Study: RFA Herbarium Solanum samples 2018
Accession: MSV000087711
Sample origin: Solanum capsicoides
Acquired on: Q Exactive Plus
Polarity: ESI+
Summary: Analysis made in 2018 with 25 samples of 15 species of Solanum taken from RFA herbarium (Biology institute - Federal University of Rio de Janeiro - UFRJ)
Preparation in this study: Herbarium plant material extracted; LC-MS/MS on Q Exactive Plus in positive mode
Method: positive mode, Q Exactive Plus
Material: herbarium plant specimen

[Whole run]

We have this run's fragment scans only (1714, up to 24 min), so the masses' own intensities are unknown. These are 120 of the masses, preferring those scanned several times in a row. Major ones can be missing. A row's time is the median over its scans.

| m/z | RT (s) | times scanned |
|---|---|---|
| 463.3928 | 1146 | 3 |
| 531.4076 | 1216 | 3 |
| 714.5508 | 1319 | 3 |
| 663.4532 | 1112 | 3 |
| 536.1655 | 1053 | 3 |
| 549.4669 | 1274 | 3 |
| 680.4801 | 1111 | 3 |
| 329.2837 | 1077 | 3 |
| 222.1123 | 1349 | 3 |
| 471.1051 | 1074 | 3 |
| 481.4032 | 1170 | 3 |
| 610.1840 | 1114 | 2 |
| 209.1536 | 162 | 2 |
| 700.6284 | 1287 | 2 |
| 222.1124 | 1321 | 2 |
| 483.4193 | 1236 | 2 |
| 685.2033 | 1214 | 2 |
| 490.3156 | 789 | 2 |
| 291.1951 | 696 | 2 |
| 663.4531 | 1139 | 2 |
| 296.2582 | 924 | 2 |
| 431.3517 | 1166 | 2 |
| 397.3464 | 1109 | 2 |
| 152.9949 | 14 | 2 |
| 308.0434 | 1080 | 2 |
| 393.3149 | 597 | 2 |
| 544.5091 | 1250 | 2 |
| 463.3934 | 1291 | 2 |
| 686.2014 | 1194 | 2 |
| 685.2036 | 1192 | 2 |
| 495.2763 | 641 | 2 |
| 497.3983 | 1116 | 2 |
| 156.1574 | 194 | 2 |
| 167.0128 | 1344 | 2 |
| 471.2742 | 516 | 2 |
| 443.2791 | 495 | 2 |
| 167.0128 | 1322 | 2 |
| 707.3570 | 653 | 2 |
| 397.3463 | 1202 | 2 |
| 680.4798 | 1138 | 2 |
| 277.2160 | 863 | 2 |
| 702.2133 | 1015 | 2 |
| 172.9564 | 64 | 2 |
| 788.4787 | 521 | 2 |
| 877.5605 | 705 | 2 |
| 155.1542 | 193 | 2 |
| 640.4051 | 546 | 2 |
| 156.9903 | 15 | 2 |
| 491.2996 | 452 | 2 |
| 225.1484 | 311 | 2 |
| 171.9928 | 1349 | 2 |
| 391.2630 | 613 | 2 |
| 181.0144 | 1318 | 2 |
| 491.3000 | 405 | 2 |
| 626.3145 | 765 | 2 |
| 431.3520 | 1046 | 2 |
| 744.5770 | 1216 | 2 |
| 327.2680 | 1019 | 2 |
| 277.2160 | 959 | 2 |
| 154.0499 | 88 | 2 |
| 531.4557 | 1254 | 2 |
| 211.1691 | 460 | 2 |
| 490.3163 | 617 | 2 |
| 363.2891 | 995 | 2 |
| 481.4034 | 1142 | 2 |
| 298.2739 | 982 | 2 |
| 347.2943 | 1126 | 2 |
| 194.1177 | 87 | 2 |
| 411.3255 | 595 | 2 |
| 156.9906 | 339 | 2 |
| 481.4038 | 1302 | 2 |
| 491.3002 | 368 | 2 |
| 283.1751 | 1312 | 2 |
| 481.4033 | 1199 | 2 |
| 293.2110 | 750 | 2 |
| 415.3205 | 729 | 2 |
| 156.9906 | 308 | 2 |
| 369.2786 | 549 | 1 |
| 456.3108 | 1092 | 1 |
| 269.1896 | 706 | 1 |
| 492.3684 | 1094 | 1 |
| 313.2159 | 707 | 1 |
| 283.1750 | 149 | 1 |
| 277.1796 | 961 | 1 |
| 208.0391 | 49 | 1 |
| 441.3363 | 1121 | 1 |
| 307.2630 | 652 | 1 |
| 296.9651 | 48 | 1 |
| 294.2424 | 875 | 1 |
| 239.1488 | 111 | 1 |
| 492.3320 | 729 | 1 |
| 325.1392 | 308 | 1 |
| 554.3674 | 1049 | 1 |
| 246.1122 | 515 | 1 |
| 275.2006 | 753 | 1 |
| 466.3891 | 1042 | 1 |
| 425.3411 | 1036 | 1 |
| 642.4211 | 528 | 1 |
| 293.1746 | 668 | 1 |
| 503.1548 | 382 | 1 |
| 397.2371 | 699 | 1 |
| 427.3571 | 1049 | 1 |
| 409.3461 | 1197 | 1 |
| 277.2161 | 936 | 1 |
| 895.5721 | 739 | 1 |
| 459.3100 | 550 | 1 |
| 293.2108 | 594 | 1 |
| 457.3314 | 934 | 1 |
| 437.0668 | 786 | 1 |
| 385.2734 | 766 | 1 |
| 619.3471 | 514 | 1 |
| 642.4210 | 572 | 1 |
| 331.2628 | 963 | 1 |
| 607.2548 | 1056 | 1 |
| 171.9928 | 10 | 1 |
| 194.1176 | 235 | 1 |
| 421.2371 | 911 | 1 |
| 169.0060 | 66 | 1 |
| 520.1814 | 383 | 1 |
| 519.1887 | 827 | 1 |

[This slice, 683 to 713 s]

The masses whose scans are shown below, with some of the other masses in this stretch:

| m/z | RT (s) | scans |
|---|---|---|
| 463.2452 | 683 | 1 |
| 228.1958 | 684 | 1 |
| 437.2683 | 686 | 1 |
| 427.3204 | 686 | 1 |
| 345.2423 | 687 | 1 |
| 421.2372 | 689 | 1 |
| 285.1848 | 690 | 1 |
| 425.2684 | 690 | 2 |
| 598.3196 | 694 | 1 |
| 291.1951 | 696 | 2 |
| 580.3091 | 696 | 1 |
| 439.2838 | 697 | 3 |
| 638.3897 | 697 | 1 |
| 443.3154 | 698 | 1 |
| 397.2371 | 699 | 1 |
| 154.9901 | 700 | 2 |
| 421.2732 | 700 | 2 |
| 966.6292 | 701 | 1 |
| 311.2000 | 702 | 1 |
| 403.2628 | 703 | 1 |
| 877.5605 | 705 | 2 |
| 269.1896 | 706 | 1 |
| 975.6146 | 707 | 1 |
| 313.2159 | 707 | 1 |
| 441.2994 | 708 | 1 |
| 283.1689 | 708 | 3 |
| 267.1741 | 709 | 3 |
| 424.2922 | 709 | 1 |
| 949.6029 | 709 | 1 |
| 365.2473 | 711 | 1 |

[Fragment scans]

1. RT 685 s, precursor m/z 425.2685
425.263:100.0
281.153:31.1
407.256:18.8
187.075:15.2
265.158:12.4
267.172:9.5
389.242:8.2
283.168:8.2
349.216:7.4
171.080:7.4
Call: No formula scored well. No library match.

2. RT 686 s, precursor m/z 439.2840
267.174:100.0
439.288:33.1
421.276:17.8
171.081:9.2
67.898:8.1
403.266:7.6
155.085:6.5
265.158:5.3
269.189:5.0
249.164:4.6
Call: Composition C28H39O4+; not identified further. Class: Steroids and steroid derivatives.
Peak formulas, by exact mass:
155.085 C12H11+
171.081 C12H11O+
249.164 C19H21+
265.158 C19H21O+
267.174 C19H23O+
439.288 precursor

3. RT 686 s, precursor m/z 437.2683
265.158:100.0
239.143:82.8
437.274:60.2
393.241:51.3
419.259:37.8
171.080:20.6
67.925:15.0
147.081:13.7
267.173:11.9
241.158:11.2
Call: No formula scored well. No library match.

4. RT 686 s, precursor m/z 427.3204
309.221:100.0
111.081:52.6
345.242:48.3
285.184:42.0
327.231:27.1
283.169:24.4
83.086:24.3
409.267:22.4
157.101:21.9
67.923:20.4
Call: Composition C28H43O3+; not identified further. Class: Steroids and steroid derivatives.
Peak formulas, by exact mass:
83.086 C6H11+
111.081 C7H11O+
157.101 C12H13+
283.169 C19H23O2+
285.184 C19H25O2+
309.221 C22H29O+
327.231 C22H31O2+
345.242 C22H33O3+ loss of C6H10

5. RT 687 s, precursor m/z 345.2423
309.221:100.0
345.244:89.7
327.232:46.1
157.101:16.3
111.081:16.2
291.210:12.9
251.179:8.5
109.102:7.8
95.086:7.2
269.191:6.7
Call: Composition C22H33O3+; not identified further.
Peak formulas, by exact mass:
95.086 C7H11+
109.102 C8H13+
111.081 C7H11O+
157.101 C12H13+
251.179 C19H23+
269.191 C19H25O+ loss of C3H8O2
309.221 C22H29O+ loss of 2 H2O
327.232 C22H31O2+ loss of H2O
345.244 precursor

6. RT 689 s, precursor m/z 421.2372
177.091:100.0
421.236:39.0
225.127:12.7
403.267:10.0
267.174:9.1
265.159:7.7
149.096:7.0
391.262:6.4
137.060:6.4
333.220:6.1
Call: Ion formula probably C27H33O4+.
Peak formulas, by exact mass:
137.060 C8H9O2+
149.096 C10H13O+
177.091 C11H13O2+
225.127 C16H17O+
265.159 C19H21O+
267.174 C19H23O+
333.220 C24H29O+ loss of C3H4O3
421.236 precursor

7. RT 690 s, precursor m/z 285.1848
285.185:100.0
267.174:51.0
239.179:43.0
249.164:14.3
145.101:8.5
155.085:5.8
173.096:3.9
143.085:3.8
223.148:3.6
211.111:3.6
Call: Composition C19H25O2+; not identified further.
Peak formulas, by exact mass:
143.085 C11H11+
145.101 C11H13+
155.085 C12H11+
173.096 C12H13O+
211.111 C15H15O+ loss of C4H10O
223.148 C17H19+ loss of C2H6O2
239.179 C18H23+ loss of CH2O2
249.164 C19H21+ loss of 2 H2O
267.174 C19H23O+ loss of H2O
285.185 precursor

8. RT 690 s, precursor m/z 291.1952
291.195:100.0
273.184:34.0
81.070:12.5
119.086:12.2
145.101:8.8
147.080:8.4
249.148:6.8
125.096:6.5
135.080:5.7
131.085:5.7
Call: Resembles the [M+H-2H2O]+ spectrum of FA 18:2;O3 (m/z 293.2111); the precursor differs by -H2. Ion formula C18H27O3+. The formula is firmer than the structure.
Peak formulas, by exact mass:
81.070 C6H9+
119.086 C9H11+
125.096 C8H13O+
131.085 C10H11+
135.080 C9H11O+
145.101 C11H13+
147.080 C10H11O+
273.184 C18H25O2+ loss of H2O
291.195 precursor

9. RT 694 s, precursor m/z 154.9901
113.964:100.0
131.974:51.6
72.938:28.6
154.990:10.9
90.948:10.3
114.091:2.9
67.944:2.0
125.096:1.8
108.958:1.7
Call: Likely inorganic or metal-containing ion.

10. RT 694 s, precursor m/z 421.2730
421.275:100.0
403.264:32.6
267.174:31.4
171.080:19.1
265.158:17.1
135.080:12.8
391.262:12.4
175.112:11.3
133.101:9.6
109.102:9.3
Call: Composition C28H37O3+; not identified further. Class: Steroids and steroid derivatives.
Peak formulas, by exact mass:
109.102 C8H13+
133.101 C10H13+
135.080 C9H11O+
171.080 C12H11O+
175.112 C12H15O+
265.158 C19H21O+
267.174 C19H23O+
391.262 C27H35O2+ loss of CH2O
403.264 C28H35O2+ loss of H2O
421.275 precursor

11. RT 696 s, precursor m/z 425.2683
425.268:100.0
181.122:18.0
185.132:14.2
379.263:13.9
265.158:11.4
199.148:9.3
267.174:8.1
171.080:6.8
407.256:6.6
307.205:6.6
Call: Composition C27H37O4+; not identified further. Class: Steroids and steroid derivatives.
Peak formulas, by exact mass:
171.080 C12H11O+
181.122 C11H17O2+
185.132 C14H17+
199.148 C15H19+
265.158 C19H21O+
267.174 C19H23O+
307.205 C22H27O+
379.263 C26H35O2+ loss of CH2O2
425.268 precursor

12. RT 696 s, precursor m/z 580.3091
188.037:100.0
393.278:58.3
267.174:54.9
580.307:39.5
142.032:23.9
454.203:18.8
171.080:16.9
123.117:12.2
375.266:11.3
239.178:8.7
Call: By mass alone: 171.080 C12H11O+, 123.117 C9H15+. No formula scored well. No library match.

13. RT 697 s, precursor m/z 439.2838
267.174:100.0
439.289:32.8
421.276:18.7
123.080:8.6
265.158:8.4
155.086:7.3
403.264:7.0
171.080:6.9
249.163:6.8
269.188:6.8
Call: Composition C28H39O4+; not identified further. Class: Steroids and steroid derivatives.
Peak formulas, by exact mass:
123.080 C8H11O+
155.086 C12H11+
171.080 C12H11O+
249.163 C19H21+
265.158 C19H21O+
267.174 C19H23O+
403.264 C28H35O2+ loss of 2 H2O
439.289 precursor

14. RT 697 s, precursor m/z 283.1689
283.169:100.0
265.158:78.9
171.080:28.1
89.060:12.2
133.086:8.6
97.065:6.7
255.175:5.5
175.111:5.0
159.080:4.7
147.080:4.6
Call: Composition C19H23O2+; not identified further.
Peak formulas, by exact mass:
97.065 C6H9O+
147.080 C10H11O+
159.080 C11H11O+
171.080 C12H11O+
175.111 C12H15O+
255.175 C18H23O+ loss of CO
265.158 C19H21O+ loss of H2O
283.169 precursor

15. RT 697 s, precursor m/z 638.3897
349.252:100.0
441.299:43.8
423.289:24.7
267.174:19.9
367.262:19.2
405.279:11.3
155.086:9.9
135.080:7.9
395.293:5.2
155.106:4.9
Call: C34H56NO10+; most likely C34H52O10 as [M+NH4]+. No structure assigned.
Peak formulas, by exact mass:
135.080 C9H11O+
155.086 C12H11+
155.106 C9H15O2+
267.174 C19H23O+
349.252 C25H33O+
367.262 C25H35O2+
441.299 C28H41O4+

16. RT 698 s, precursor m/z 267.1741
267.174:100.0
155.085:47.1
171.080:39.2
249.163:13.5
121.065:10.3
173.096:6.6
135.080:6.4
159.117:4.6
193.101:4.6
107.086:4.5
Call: Composition C19H23O+; not identified further. Class: Steroids and steroid derivatives.
Peak formulas, by exact mass:
107.086 C8H11+
121.065 C8H9O+
135.080 C9H11O+
155.085 C12H11+
159.117 C12H15+
171.080 C12H11O+ loss of C7H12
173.096 C12H13O+ loss of C7H10
193.101 C15H13+ loss of C4H10O
249.163 C19H21+ loss of H2O
267.174 precursor

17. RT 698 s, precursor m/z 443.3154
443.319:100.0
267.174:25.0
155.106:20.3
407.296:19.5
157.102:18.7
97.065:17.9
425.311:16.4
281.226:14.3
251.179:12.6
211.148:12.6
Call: By mass alone: 157.102 C12H13+, 155.106 C9H15O2+, 97.065 C6H9O+. No formula scored well. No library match.

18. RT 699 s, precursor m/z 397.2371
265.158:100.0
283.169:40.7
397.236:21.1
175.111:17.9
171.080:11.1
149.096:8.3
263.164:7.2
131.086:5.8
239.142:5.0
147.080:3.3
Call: Composition C25H33O4+; not identified further.
Peak formulas, by exact mass:
131.086 C10H11+
149.096 C10H13O+
171.080 C12H11O+
175.111 C12H15O+
239.142 C17H19O+
263.164 C16H23O3+
265.158 C19H21O+
283.169 C19H23O2+
397.236 precursor

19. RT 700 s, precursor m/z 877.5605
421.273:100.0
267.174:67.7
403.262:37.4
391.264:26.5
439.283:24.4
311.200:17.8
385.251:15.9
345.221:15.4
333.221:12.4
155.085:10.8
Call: Ion formula probably C56H77O8+.
Peak formulas, by exact mass:
155.085 C12H11+
267.174 C19H23O+
311.200 C21H27O2+
333.221 C24H29O+
345.221 C25H29O+
391.264 C27H35O2+
403.262 C28H35O2+
421.273 C28H37O3+
439.283 C28H39O4+

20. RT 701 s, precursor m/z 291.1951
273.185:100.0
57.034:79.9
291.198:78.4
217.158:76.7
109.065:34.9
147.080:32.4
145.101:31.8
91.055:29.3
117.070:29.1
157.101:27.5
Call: Losses from the precursor: H2O to 273.185. By mass alone: 157.101 C12H13+, 145.101 C11H13+, 117.070 C9H9+, 109.065 C7H9O+, 91.055 C7H7+. Possible markers: 91.055 (benzyl or tropylium). No formula scored well. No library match.

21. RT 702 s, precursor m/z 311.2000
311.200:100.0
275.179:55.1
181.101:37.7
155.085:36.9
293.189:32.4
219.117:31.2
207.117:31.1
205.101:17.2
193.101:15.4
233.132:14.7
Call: Composition C21H27O2+; not identified further.
Peak formulas, by exact mass:
155.085 C12H11+
181.101 C14H13+
193.101 C15H13+
207.117 C16H15+
233.132 C18H17+
275.179 C21H23+ loss of 2 H2O
293.189 C21H25O+ loss of H2O
311.200 precursor

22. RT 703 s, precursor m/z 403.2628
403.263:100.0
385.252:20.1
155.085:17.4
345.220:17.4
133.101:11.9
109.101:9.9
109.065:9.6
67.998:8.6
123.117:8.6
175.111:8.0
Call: Ion formula probably C28H35O2+.
Peak formulas, by exact mass:
109.065 C7H9O+
109.101 C8H13+
123.117 C9H15+
133.101 C10H13+
155.085 C12H11+
175.111 C12H15O+
385.252 C28H33O+ loss of H2O
403.263 precursor

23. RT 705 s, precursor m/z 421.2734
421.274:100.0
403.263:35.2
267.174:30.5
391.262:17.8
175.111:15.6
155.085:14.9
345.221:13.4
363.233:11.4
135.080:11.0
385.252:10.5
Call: Composition C28H37O3+; not identified further. Class: Steroids and steroid derivatives.
Peak formulas, by exact mass:
135.080 C9H11O+
155.085 C12H11+
175.111 C12H15O+
267.174 C19H23O+
345.221 C25H29O+ loss of C3H8O2
363.233 C25H31O2+ loss of C3H6O
385.252 C28H33O+ loss of 2 H2O
391.262 C27H35O2+ loss of CH2O
403.263 C28H35O2+ loss of H2O
421.274 precursor

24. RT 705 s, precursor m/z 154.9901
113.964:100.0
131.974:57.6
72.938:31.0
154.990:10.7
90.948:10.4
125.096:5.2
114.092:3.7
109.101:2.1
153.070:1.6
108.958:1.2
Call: Likely inorganic or metal-containing ion.

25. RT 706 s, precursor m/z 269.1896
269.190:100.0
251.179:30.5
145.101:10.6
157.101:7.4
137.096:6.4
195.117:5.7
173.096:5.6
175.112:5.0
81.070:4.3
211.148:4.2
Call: Composition C19H25O+; not identified further.
Peak formulas, by exact mass:
81.070 C6H9+
137.096 C9H13O+
145.101 C11H13+
157.101 C12H13+
173.096 C12H13O+ loss of C7H12
175.112 C12H15O+ loss of C7H10
195.117 C15H15+ loss of C4H10O
211.148 C16H19+ loss of C3H6O
251.179 C19H23+ loss of H2O
269.190 precursor

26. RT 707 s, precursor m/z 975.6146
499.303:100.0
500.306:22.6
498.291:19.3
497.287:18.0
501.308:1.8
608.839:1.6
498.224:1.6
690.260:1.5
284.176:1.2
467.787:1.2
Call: Ion formula probably C53H87N2O14+.
Peak formulas, by exact mass:
498.291 C22H44NO11+
499.303 C25H43N2O8+

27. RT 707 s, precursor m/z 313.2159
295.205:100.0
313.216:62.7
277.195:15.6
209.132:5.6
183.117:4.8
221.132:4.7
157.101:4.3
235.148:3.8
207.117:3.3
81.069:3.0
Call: Composition C21H29O2+; not identified further.
Peak formulas, by exact mass:
157.101 C12H13+
183.117 C14H15+
209.132 C16H17+
277.195 C21H25+ loss of 2 H2O
295.205 C21H27O+ loss of H2O
313.216 precursor

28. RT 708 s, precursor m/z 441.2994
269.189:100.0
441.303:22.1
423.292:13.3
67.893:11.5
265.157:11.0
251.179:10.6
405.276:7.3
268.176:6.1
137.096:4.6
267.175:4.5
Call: Composition C28H41O4+; not identified further. Class: Steroids and steroid derivatives.
Peak formulas, by exact mass:
137.096 C9H13O+
251.179 C19H23+
267.175 C19H23O+
269.189 C19H25O+
441.303 precursor

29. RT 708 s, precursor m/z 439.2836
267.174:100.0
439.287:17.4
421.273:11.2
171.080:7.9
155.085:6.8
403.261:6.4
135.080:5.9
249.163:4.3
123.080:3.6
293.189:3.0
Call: Composition C28H39O4+; not identified further. Class: Steroids and steroid derivatives.
Peak formulas, by exact mass:
135.080 C9H11O+
155.085 C12H11+
171.080 C12H11O+
267.174 C19H23O+
421.273 C28H37O3+ loss of H2O
439.287 precursor

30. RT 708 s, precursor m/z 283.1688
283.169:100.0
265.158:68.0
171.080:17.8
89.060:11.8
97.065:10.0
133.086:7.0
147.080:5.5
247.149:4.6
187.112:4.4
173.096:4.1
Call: Tentative: Androsta-1, 4, 6-triene-3, 17-dione (C19H22O2, [M+H]+), CC12C=CC(=O)C=C1C=CC1C2CCC2(C)C(=O)CCC12, or a close isomer. Class: Lipids and lipid-like molecules / Steroids and steroid derivatives.
Peak formulas, by exact mass:
97.065 C6H9O+
147.080 C10H11O+
171.080 C12H11O+
173.096 C12H13O+
187.112 C13H15O+ loss of C6H8O
265.158 C19H21O+ loss of H2O
283.169 precursor

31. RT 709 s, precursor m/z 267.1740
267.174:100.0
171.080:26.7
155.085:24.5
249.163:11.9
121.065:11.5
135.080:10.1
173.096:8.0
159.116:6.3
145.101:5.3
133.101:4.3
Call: Composition C19H23O+; not identified further. Class: Steroids and steroid derivatives.
Peak formulas, by exact mass:
121.065 C8H9O+
133.101 C10H13+
135.080 C9H11O+
145.101 C11H13+
155.085 C12H11+
159.116 C12H15+
171.080 C12H11O+ loss of C7H12
173.096 C12H13O+ loss of C7H10
249.163 C19H21+ loss of H2O
267.174 precursor

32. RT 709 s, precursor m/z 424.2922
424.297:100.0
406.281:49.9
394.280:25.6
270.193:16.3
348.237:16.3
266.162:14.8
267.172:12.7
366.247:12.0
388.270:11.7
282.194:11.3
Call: Losses from the precursor: H2O to 406.281, 2 H2O to 388.270. No formula scored well. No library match.

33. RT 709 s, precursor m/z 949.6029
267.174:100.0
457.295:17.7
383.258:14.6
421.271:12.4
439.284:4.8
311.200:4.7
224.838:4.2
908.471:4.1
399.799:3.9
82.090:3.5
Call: Ion formula probably C56H85O12+.
Peak formulas, by exact mass:
267.174 C19H23O+
311.200 C21H27O2+
383.258 C25H35O3+
439.284 C28H39O4+
457.295 C28H41O5+

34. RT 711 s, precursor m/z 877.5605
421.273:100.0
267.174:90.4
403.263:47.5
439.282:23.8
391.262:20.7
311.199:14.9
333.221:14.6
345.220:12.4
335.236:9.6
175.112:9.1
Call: Ion formula probably C56H77O8+.
Peak formulas, by exact mass:
175.112 C12H15O+
267.174 C19H23O+
333.221 C24H29O+
335.236 C24H31O+
391.262 C27H35O2+
403.263 C28H35O2+
421.273 C28H37O3+

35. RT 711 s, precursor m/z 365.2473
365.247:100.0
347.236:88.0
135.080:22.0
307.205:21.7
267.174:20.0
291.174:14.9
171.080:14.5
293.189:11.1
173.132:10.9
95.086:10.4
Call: Composition C25H33O2+; not identified further.
Peak formulas, by exact mass:
95.086 C7H11+
135.080 C9H11O+
171.080 C12H11O+
173.132 C13H17+
267.174 C19H23O+ loss of C6H10O
291.174 C21H23O+ loss of C4H10O
293.189 C21H25O+ loss of C4H8O
307.205 C22H27O+ loss of C3H6O
347.236 C25H31O+ loss of H2O
365.247 precursor

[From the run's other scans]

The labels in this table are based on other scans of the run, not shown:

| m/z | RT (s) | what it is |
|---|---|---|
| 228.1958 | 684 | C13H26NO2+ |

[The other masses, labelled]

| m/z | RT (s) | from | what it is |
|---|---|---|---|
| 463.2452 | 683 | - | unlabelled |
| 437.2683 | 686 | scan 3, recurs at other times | unlabelled (perhaps background, or a peak's tail) |
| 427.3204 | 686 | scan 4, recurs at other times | C28H43O3+ (perhaps background, or a peak's tail) |
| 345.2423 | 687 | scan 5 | C22H33O3+ |
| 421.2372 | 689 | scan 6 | tentatively C27H33O4+ |
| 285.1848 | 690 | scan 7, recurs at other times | C19H25O2+ (perhaps background, or a peak's tail) |
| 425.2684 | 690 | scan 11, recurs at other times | C27H37O4+ (perhaps background, or a peak's tail) |
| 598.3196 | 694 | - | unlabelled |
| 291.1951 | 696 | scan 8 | C18H27O3+ |
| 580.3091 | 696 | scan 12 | unlabelled |
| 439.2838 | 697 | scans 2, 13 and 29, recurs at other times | C28H39O4+ (perhaps background, or a peak's tail) |
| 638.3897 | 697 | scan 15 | probably C34H52O10 [M+NH4]+ |
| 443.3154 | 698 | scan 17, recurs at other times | unlabelled (perhaps background, or a peak's tail) |
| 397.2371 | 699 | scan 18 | C25H33O4+ |
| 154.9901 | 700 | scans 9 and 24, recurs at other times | probably an inorganic or metal-containing ion (perhaps background, or a peak's tail) |
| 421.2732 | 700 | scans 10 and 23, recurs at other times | C28H37O3+ (perhaps background, or a peak's tail) |
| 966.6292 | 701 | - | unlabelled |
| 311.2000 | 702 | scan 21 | C21H27O2+ |
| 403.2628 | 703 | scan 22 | tentatively C28H35O2+ |
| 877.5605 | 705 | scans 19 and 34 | tentatively C56H77O8+ |
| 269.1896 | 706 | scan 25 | C19H25O+ |
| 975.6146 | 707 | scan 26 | tentatively C53H87N2O14+ |
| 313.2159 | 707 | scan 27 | C21H29O2+ |
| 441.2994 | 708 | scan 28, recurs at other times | C28H41O4+ (perhaps background, or a peak's tail) |
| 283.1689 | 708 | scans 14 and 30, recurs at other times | tentatively Androsta-1, 4, 6-triene-3, 17-dione or an isomer, C19H22O2 [M+H]+ (perhaps background, or a peak's tail) |
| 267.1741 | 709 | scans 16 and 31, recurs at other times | C19H23O+ (perhaps background, or a peak's tail) |
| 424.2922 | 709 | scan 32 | unlabelled |
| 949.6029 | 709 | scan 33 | tentatively C56H85O12+ |
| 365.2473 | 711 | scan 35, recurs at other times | C25H33O2+ (perhaps background, or a peak's tail) |